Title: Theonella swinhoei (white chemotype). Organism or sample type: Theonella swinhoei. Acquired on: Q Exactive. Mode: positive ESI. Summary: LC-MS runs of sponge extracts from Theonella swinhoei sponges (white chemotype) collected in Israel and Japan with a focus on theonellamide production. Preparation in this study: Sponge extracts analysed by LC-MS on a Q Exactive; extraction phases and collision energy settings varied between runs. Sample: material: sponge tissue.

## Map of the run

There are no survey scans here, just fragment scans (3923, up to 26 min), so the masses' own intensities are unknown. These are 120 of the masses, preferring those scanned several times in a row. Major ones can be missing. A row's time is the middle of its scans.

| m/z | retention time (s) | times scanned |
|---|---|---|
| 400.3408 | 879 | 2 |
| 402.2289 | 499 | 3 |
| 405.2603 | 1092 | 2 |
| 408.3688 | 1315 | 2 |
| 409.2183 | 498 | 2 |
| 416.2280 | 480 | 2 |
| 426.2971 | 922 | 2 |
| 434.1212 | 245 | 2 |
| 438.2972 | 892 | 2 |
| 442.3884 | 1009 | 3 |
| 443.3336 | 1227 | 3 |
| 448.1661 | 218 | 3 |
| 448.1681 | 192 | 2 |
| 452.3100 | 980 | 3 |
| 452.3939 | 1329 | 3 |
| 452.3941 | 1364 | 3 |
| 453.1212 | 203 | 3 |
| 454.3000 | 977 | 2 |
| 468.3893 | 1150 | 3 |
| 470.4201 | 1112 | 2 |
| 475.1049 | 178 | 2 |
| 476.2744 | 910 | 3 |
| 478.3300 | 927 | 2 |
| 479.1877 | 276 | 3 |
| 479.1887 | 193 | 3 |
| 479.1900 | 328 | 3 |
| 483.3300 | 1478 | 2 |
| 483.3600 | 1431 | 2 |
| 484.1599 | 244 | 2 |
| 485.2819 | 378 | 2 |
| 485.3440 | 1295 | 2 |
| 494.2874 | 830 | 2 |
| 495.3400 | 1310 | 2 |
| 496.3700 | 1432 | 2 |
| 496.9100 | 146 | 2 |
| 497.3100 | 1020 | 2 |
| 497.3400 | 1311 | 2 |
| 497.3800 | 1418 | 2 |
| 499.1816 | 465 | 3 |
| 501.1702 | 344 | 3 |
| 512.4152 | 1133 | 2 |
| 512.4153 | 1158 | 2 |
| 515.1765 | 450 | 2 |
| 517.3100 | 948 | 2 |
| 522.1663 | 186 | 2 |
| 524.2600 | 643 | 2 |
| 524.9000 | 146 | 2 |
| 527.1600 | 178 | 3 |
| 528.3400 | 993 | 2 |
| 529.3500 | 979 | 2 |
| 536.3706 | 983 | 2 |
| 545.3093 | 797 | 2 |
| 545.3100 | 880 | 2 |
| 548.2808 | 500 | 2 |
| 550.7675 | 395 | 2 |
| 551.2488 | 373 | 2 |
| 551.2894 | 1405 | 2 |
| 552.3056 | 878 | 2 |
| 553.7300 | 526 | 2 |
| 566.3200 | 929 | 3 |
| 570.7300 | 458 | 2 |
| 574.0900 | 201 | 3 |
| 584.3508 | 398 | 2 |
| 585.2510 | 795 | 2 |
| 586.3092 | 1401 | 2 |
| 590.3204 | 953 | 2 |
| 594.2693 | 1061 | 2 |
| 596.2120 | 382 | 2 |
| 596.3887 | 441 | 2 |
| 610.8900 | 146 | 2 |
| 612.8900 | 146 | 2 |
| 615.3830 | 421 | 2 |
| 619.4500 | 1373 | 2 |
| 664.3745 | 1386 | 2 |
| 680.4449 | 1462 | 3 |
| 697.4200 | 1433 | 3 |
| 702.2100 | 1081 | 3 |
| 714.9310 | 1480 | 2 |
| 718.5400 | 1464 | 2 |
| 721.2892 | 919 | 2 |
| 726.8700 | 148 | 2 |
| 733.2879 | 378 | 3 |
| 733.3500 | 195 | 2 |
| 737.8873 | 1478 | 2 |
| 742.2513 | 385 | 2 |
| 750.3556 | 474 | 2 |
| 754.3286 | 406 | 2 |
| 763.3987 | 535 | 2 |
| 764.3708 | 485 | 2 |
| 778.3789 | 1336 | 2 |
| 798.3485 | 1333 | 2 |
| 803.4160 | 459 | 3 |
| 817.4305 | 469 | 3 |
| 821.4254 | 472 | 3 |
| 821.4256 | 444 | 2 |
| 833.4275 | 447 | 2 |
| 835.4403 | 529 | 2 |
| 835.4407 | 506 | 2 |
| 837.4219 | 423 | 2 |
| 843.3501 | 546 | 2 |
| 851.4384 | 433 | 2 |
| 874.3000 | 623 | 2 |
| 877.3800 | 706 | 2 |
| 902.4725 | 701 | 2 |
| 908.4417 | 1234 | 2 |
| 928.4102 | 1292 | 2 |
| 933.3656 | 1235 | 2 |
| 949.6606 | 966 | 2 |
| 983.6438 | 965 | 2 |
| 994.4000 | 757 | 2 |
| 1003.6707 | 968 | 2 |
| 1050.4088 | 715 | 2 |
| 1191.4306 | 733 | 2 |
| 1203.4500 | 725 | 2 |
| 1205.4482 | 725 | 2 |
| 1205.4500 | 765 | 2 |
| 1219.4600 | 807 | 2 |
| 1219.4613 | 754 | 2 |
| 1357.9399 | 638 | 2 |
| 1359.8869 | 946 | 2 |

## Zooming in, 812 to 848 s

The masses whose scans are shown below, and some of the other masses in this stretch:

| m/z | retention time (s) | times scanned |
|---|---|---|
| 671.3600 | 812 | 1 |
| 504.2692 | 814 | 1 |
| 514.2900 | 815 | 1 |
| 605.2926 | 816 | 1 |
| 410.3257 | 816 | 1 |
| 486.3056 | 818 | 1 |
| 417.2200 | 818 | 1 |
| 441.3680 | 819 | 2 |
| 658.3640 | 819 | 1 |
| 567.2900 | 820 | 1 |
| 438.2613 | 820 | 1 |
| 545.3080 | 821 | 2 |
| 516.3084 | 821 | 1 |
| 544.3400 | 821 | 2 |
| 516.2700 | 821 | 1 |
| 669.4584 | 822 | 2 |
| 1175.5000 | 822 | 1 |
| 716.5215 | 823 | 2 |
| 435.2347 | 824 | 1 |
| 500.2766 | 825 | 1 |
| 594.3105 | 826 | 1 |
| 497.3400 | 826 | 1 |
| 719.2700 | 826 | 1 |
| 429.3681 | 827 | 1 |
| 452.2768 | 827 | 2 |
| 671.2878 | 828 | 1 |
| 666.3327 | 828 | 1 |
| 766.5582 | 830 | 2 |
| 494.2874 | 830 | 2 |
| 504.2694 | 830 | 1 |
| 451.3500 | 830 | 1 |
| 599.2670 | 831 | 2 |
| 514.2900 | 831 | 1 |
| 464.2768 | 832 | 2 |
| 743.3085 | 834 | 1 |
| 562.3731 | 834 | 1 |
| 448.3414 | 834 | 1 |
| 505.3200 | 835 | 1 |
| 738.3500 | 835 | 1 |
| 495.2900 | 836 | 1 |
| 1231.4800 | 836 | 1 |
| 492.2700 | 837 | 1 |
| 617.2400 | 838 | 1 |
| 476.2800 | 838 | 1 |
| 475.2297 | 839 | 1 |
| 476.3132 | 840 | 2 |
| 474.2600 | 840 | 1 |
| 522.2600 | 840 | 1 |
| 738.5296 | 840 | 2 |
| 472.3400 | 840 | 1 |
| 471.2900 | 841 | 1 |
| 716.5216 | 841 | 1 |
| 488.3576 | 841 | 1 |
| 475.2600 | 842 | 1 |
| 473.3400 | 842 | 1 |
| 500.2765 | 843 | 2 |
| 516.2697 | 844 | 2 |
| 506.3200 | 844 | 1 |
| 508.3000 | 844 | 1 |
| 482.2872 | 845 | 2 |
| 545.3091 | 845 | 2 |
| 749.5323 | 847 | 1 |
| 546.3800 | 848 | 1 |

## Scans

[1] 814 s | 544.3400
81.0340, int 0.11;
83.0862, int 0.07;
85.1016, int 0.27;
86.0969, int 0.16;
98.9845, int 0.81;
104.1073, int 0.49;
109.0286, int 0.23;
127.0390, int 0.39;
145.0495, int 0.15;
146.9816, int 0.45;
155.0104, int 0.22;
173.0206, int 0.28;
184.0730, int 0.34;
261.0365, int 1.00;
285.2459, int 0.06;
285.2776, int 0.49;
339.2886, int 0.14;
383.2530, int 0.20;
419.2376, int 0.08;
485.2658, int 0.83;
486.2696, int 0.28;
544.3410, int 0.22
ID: By mass alone: 109.0286 C6H5O2+, 104.1073 C5H14NO+, 86.0969 C5H12N+, 85.1016 C6H13+, 83.0862 C6H11+, 81.0340 C5H5O+. No formula scored well. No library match.

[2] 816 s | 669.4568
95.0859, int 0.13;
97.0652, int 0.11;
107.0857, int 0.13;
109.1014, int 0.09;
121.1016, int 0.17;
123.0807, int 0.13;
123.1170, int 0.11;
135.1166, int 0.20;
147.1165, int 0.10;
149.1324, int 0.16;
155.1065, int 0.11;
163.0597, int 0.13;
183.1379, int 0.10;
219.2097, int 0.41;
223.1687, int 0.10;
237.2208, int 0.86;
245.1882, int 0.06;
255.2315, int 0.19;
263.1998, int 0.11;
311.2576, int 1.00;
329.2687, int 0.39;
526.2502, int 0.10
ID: By mass alone: 149.1324 C11H17+, 135.1166 C10H15+, 123.1170 C9H15+, 123.0807 C8H11O+, 121.1016 C9H13+, 109.1014 C8H13+, 107.0857 C8H11+, 97.0652 C6H9O+, 95.0859 C7H11+. No formula scored well. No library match.

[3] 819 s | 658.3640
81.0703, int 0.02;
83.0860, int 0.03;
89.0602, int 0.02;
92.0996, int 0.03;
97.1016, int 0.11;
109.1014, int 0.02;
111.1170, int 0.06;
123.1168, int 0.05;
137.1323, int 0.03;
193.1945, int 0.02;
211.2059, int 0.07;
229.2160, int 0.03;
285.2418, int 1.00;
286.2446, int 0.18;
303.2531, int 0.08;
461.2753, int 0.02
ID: By mass alone: 123.1168 C9H15+, 111.1170 C8H15+, 97.1016 C7H13+. No formula scored well. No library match.

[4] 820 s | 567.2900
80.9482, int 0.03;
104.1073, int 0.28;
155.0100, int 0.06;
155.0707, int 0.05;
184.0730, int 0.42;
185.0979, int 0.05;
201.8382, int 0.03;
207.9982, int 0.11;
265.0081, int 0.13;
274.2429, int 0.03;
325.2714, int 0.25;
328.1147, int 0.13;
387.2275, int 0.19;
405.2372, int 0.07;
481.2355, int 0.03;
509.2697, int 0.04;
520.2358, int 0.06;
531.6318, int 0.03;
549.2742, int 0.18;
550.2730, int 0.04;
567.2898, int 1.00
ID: By mass alone: 155.0707 C8H11O3+, 104.1073 C5H14NO+. No formula scored well. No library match.

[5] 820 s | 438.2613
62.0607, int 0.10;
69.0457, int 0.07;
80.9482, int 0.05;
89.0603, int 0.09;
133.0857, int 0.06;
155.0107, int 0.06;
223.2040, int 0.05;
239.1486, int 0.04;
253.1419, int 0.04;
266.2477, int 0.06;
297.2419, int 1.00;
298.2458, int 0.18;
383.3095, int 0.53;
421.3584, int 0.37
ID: LPE 15:1, C20H40NO7P, [M+H]+; lysophosphatidylethanolamine by its class-specific fragments.
Peak assignments:
  62.0607 = C2H8NO+
  89.0603 = C4H9O2+
  133.0857 = C6H13O3+
  155.0107 = C3H8O5P+
  266.2477 = C17H32NO+

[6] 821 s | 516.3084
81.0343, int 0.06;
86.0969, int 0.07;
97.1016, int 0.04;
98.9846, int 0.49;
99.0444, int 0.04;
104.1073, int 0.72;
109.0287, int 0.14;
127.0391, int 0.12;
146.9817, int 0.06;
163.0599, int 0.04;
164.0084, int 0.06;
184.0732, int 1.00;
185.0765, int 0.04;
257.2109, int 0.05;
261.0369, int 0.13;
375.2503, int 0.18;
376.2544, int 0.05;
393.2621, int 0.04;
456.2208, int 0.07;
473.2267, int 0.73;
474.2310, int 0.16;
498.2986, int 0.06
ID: By mass alone: 127.0391 C6H7O3+, 109.0287 C6H5O2+, 104.1073 C5H14NO+, 86.0969 C5H12N+, 81.0343 C5H5O+. No formula scored well. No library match.

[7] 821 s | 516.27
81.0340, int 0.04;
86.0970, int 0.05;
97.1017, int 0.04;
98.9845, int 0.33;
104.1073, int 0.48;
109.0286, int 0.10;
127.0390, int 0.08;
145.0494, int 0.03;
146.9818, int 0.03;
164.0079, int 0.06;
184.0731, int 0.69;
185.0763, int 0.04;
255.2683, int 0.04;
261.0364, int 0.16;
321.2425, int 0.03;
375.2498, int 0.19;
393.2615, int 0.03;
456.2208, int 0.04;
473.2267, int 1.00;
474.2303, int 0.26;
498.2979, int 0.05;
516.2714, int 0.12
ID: By mass alone: 109.0286 C6H5O2+, 104.1073 C5H14NO+, 86.0970 C5H12N+. No formula scored well. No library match.

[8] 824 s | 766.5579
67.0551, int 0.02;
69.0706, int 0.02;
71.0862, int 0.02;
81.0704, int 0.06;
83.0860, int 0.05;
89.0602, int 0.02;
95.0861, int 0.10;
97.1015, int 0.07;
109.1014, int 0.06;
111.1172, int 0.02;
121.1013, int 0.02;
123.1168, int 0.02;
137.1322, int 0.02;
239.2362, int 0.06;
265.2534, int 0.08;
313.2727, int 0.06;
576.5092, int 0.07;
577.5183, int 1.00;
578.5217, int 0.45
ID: phosphatidylglycerol (or its isomer BMP); PG 34:1; C40H77O10P; [M+NH4]+.
Peak assignments:
  81.0704 = C6H9+
  83.0860 = C6H11+
  95.0861 = C7H11+
  97.1015 = C7H13+
  109.1014 = C8H13+
  265.2534 = C18H33O+
  577.5183 = C37H69O4+

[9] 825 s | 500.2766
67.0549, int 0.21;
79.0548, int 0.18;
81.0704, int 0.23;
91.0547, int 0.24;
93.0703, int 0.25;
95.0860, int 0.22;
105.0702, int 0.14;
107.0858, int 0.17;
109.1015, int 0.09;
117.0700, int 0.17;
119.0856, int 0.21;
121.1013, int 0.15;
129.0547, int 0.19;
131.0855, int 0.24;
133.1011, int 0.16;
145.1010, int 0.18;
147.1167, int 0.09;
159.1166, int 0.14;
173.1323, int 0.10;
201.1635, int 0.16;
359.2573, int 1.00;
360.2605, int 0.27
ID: LPE 20:5, C25H42NO7P, [M+H]+; lysophosphatidylethanolamine by its class-specific fragments.
Peak assignments:
  67.0549 = C5H7+
  79.0548 = C6H7+
  81.0704 = C6H9+
  91.0547 = C7H7+
  93.0703 = C7H9+
  95.0860 = C7H11+
  105.0702 = C8H9+
  107.0858 = C8H11+
  109.1015 = C8H13+
  117.0700 = C9H9+
  119.0856 = C9H11+
  121.1013 = C9H13+
  129.0547 = C6H9O3+
  131.0855 = C10H11+
  133.1011 = C10H13+
  145.1010 = C11H13+
  147.1167 = C11H15+
  159.1166 = C12H15+
  173.1323 = C13H17+
  201.1635 = C15H21+

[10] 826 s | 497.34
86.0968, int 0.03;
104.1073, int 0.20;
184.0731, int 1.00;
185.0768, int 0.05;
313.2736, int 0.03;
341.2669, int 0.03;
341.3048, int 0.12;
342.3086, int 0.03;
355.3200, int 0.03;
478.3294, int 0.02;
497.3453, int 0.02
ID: Tentative composition C24H51NO7P+. What was isolated is the M+1 isotope of that ion. (p = 0.58)

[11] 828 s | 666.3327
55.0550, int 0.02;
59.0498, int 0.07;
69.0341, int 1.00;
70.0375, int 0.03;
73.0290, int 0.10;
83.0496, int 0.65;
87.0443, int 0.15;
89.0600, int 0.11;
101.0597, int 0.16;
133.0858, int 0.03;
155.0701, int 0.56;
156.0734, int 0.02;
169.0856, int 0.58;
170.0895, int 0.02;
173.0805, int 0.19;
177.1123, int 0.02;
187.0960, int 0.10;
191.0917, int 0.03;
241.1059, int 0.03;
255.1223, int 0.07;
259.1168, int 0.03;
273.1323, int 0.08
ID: By mass alone: 101.0597 C5H9O2+, 89.0600 C4H9O2+, 87.0443 C4H7O2+, 83.0496 C5H7O+, 73.0290 C3H5O2+, 69.0341 C4H5O+, 59.0498 C3H7O+. No formula scored well. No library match.

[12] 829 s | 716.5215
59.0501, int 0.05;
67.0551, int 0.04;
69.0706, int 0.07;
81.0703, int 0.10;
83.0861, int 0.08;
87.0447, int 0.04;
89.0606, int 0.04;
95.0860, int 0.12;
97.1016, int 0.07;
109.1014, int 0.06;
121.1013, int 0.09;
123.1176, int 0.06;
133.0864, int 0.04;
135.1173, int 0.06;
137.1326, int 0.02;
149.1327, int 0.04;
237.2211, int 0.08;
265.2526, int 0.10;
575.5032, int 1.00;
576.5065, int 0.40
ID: Fragments are those of a phosphatidylethanolamine. Mass fits PE 34:2, C39H74NO8P, as [M+H]+.
Peak assignments:
  59.0501 = C3H7O+
  69.0706 = C5H9+
  81.0703 = C6H9+
  83.0861 = C6H11+
  87.0447 = C4H7O2+
  95.0860 = C7H11+
  97.1016 = C7H13+
  109.1014 = C8H13+
  121.1013 = C9H13+
  123.1176 = C9H15+
  135.1173 = C10H15+
  237.2211 = C16H29O+
  265.2526 = C18H33O+
  575.5032 = C37H67O4+

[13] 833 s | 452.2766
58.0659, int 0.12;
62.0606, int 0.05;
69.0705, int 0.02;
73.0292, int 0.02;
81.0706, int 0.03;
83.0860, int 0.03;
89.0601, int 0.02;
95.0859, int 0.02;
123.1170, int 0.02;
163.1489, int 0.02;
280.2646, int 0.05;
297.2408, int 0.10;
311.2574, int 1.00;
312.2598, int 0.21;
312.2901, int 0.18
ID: Fragments are those of a lysophosphatidylethanolamine. Mass fits LPE 16:1, C21H42NO7P, as [M+H]+. Double-bond position and branching are not determined.
Peak assignments:
  58.0659 = C3H8N+
  62.0606 = C2H8NO+
  280.2646 = C18H34NO+
  312.2901 = C19H38NO2+

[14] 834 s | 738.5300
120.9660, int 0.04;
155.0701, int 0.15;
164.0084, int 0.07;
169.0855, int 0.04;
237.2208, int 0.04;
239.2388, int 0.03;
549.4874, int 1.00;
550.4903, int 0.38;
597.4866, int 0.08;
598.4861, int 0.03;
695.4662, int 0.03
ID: [M+NH4]+ of PG 32:1, C38H73O10P (rule-based lipid annotation).
Peak assignments:
  155.0701 = C8H11O3+
  169.0855 = C9H13O3+
  549.4874 = C35H65O4+
  597.4866 = C32H70O7P+

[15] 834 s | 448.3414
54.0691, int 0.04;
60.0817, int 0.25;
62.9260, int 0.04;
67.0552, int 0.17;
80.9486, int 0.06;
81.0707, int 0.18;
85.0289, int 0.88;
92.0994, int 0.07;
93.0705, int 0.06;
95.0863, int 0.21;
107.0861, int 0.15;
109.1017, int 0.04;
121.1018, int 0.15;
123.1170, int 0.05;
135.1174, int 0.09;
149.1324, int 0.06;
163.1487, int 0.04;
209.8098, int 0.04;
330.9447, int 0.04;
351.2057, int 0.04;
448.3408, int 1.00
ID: Level 3: C27H45NO4 | [M+H]+ | CAR 20:4 or isomer. (acylcarnitine).
Peak assignments:
  60.0817 = C3H10N+
  67.0552 = C5H7+
  81.0707 = C6H9+
  85.0289 = C4H5O2+
  93.0705 = C7H9+
  95.0863 = C7H11+
  107.0861 = C8H11+
  109.1017 = C8H13+
  123.1170 = C9H15+
  135.1174 = C10H15+
  448.3408 = C27H46NO4+ precursor

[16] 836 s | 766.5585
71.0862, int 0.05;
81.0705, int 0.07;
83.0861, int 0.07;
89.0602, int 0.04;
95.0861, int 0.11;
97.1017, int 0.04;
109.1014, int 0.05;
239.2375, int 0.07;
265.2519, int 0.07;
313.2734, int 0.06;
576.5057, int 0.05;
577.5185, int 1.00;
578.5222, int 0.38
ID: PG 34:1, C40H77O10P, [M+NH4]+; phosphatidylglycerol (or its isomer BMP) by its class-specific fragments.
Peak assignments:
  71.0862 = C5H11+
  81.0705 = C6H9+
  83.0861 = C6H11+
  95.0861 = C7H11+
  97.1017 = C7H13+
  109.1014 = C8H13+
  239.2375 = C16H31O+
  313.2734 = C19H37O3+
  577.5185 = C37H69O4+

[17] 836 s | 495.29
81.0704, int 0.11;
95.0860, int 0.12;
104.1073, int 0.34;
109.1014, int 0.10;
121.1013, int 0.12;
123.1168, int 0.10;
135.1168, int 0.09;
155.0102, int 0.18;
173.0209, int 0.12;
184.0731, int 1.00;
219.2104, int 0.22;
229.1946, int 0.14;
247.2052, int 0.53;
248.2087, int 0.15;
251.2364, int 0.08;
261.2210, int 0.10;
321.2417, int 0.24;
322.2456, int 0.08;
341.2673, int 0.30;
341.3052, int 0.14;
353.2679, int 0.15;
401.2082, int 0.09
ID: By mass alone: 135.1168 C10H15+, 123.1168 C9H15+, 121.1013 C9H13+, 109.1014 C8H13+, 104.1073 C5H14NO+, 95.0860 C7H11+, 81.0704 C6H9+. No formula scored well. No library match.

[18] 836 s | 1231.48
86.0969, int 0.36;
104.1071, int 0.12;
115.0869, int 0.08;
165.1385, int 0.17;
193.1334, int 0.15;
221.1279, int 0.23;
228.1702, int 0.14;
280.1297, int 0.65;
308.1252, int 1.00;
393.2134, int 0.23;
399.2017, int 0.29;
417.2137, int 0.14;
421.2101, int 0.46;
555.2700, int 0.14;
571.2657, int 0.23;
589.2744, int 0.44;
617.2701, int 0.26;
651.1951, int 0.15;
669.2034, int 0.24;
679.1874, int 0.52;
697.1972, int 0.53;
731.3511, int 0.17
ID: By mass alone: 165.1385 C10H17N2+, 115.0869 C5H11N2O+, 104.1071 C5H14NO+, 86.0969 C5H12N+. No formula scored well. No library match.

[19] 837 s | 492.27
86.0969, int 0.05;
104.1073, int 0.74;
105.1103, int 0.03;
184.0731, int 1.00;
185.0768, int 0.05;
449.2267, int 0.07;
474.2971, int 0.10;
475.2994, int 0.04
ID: By mass alone: 104.1073 C5H14NO+. No formula scored well. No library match.

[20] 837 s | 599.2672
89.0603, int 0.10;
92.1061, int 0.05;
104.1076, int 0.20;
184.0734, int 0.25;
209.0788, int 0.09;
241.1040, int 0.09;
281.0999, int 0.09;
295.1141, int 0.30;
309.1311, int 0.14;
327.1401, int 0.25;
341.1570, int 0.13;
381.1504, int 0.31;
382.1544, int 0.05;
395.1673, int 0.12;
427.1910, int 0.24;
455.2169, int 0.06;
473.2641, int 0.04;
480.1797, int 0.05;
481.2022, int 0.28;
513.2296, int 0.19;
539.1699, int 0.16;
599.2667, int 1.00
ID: By mass alone: 104.1076 C5H14NO+, 89.0603 C4H9O2+. No formula scored well. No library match.

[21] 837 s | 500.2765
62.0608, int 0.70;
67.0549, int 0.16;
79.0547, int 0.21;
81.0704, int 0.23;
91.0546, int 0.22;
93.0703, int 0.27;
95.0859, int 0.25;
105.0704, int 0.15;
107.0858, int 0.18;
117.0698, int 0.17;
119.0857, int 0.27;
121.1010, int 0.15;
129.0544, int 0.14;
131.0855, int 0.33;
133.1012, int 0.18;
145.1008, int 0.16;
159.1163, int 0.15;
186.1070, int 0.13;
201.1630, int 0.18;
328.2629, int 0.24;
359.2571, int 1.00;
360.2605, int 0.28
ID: LPE 20:5, C25H42NO7P, [M+H]+; lysophosphatidylethanolamine by its class-specific fragments.
Peak assignments:
  62.0608 = C2H8NO+
  67.0549 = C5H7+
  79.0547 = C6H7+
  81.0704 = C6H9+
  91.0546 = C7H7+
  93.0703 = C7H9+
  95.0859 = C7H11+
  105.0704 = C8H9+
  107.0858 = C8H11+
  117.0698 = C9H9+
  119.0857 = C9H11+
  121.1010 = C9H13+
  129.0544 = C6H9O3+
  131.0855 = C10H11+
  133.1012 = C10H13+
  145.1008 = C11H13+
  159.1163 = C12H15+

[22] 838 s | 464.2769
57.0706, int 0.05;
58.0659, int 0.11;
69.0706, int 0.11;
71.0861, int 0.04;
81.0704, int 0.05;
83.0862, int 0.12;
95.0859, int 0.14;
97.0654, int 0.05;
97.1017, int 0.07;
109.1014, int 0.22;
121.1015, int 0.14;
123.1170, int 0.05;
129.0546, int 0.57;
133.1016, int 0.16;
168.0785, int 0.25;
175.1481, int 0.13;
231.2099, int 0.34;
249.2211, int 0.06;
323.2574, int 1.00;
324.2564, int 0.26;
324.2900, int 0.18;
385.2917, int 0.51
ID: lysophosphatidylethanolamine; LPE 17:2; C22H42NO7P; [M+H]+.
Peak assignments:
  57.0706 = C4H9+
  58.0659 = C3H8N+
  69.0706 = C5H9+
  71.0861 = C5H11+
  81.0704 = C6H9+
  83.0862 = C6H11+
  95.0859 = C7H11+
  97.0654 = C6H9O+
  97.1017 = C7H13+
  109.1014 = C8H13+
  121.1015 = C9H13+
  123.1170 = C9H15+
  129.0546 = C6H9O3+
  133.1016 = C10H13+
  168.0785 = C5H15NO3P+
  175.1481 = C13H19+
  249.2211 = C17H29O+
  324.2900 = C20H38NO2+

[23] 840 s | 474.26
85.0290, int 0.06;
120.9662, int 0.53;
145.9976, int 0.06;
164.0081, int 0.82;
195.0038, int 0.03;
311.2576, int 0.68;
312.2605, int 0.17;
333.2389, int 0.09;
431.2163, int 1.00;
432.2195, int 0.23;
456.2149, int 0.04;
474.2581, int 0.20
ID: By mass alone: 85.0290 C4H5O2+. No formula scored well. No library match.

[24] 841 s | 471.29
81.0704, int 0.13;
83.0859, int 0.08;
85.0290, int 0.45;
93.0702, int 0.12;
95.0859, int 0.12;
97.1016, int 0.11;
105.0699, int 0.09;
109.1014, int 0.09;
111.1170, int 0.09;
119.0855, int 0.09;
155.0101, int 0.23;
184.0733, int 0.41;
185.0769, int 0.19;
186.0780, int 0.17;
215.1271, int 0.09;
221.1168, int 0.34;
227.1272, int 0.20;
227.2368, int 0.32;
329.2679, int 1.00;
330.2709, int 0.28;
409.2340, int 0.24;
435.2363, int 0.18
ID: By mass alone: 119.0855 C9H11+, 111.1170 C8H15+, 109.1014 C8H13+, 105.0699 C8H9+, 97.1016 C7H13+, 95.0859 C7H11+, 93.0702 C7H9+, 85.0290 C4H5O2+, 83.0859 C6H11+, 81.0704 C6H9+. No formula scored well. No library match.

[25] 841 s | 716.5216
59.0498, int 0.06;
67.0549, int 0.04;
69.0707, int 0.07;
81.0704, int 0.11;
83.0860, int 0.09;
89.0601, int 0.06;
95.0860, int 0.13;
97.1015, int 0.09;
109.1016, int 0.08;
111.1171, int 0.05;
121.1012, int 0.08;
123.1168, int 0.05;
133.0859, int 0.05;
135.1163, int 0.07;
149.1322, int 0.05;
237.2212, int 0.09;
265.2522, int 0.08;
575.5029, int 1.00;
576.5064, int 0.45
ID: Level 3: PE 34:2 | C39H74NO8P | [M+H]+.
Peak assignments:
  59.0498 = C3H7O+
  67.0549 = C5H7+
  69.0707 = C5H9+
  81.0704 = C6H9+
  83.0860 = C6H11+
  95.0860 = C7H11+
  97.1015 = C7H13+
  109.1016 = C8H13+
  111.1171 = C8H15+
  121.1012 = C9H13+
  123.1168 = C9H15+
  135.1163 = C10H15+
  149.1322 = C11H17+
  237.2212 = C16H29O+
  575.5029 = C37H67O4+

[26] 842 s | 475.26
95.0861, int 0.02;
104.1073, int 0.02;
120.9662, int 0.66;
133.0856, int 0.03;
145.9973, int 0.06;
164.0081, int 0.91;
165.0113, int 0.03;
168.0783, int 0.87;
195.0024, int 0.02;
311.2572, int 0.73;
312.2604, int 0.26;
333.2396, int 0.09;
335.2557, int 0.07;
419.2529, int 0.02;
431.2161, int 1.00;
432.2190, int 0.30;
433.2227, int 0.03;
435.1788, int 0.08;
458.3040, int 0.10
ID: Tentative composition C21H42NNaO7P+. What was isolated is the M+1 isotope of that ion. (p = 0.63)

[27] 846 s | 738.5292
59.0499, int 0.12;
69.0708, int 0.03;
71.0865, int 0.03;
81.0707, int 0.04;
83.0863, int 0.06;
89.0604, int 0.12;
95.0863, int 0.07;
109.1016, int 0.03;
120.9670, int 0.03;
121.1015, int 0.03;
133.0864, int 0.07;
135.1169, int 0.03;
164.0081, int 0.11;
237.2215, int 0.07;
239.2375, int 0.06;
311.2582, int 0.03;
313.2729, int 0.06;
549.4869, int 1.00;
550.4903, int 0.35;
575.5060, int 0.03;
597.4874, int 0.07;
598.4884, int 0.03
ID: PG 32:1, C38H73O10P, [M+NH4]+; phosphatidylglycerol (or its isomer BMP) by its class-specific fragments.
Peak assignments:
  59.0499 = C3H7O+
  83.0863 = C6H11+
  95.0863 = C7H11+
  237.2215 = C16H29O+
  239.2375 = C16H31O+
  597.4874 = C32H70O7P+

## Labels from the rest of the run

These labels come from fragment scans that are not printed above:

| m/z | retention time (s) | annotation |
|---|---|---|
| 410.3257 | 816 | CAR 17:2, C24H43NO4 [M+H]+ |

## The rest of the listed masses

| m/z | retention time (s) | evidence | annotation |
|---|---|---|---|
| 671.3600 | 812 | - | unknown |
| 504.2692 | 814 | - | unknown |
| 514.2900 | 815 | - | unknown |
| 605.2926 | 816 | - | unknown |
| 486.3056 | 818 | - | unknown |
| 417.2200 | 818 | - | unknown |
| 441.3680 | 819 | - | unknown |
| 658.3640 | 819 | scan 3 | unknown |
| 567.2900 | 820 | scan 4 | unknown |
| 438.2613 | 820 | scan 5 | LPE 15:1, C20H40NO7P [M+H]+ |
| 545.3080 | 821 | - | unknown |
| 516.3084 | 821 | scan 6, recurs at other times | unknown (perhaps background, or a peak's tail) |
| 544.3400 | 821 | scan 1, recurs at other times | unknown (perhaps background, or a peak's tail) |
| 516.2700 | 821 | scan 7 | unknown |
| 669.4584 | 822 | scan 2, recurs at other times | unknown (perhaps background, or a peak's tail) |
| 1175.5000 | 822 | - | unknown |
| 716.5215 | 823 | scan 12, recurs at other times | PE 34:2, C39H74NO8P [M+H]+ (perhaps background, or a peak's tail) |
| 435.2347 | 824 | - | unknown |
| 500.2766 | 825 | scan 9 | LPE 20:5, C25H42NO7P [M+H]+ |
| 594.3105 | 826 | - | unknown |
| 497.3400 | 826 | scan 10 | perhaps an isotope peak of C24H51NO7P+ |
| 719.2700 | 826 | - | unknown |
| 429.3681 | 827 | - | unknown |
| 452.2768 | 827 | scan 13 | LPE 16:1, C21H42NO7P [M+H]+ |
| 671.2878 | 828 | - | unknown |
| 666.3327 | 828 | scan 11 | unknown |
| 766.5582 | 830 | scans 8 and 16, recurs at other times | PG 34:1 or its isomer BMP, C40H77O10P [M+NH4]+ (perhaps background, or a peak's tail) |
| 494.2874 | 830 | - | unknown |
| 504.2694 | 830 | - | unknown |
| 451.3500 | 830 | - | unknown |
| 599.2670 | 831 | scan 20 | unknown |
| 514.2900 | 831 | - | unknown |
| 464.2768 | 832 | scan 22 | LPE 17:2, C22H42NO7P [M+H]+ |
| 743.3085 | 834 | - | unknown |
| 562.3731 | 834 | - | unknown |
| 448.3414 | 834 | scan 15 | tentatively CAR 20:4 or an isomer, C27H45NO4 [M+H]+ |
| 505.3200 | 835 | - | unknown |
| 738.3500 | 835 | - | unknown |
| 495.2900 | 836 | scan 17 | unknown |
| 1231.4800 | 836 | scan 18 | unknown |
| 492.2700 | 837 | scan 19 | unknown |
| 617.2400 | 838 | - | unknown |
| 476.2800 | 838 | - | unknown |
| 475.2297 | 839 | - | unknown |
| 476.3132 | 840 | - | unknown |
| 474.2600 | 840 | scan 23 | unknown |
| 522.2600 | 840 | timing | probably [M+Na]+ of the molecule that gives 500.2765 (LPE 20:5) |
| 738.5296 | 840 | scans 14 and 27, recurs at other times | PG 32:1 or its isomer BMP, C38H73O10P [M+NH4]+ (perhaps background, or a peak's tail) |
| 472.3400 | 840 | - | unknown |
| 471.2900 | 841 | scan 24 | unknown |
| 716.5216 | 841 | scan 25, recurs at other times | PE 34:2, C39H74NO8P [M+H]+ (perhaps background, or a peak's tail) |
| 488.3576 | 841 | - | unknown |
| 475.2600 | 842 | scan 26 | perhaps an isotope peak of C21H42NNaO7P+ |
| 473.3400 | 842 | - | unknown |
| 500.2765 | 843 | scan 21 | LPE 20:5, C25H42NO7P [M+H]+ |
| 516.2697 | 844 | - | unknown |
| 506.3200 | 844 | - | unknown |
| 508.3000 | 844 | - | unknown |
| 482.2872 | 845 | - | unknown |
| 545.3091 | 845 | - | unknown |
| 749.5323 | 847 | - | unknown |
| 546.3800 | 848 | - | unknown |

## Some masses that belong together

- At 843 s, 2 masses probably come from one molecule, LPE 20:5 (C25H42NO7P): 500.2765 [M+H]+ and 522.2600 [M+Na]+.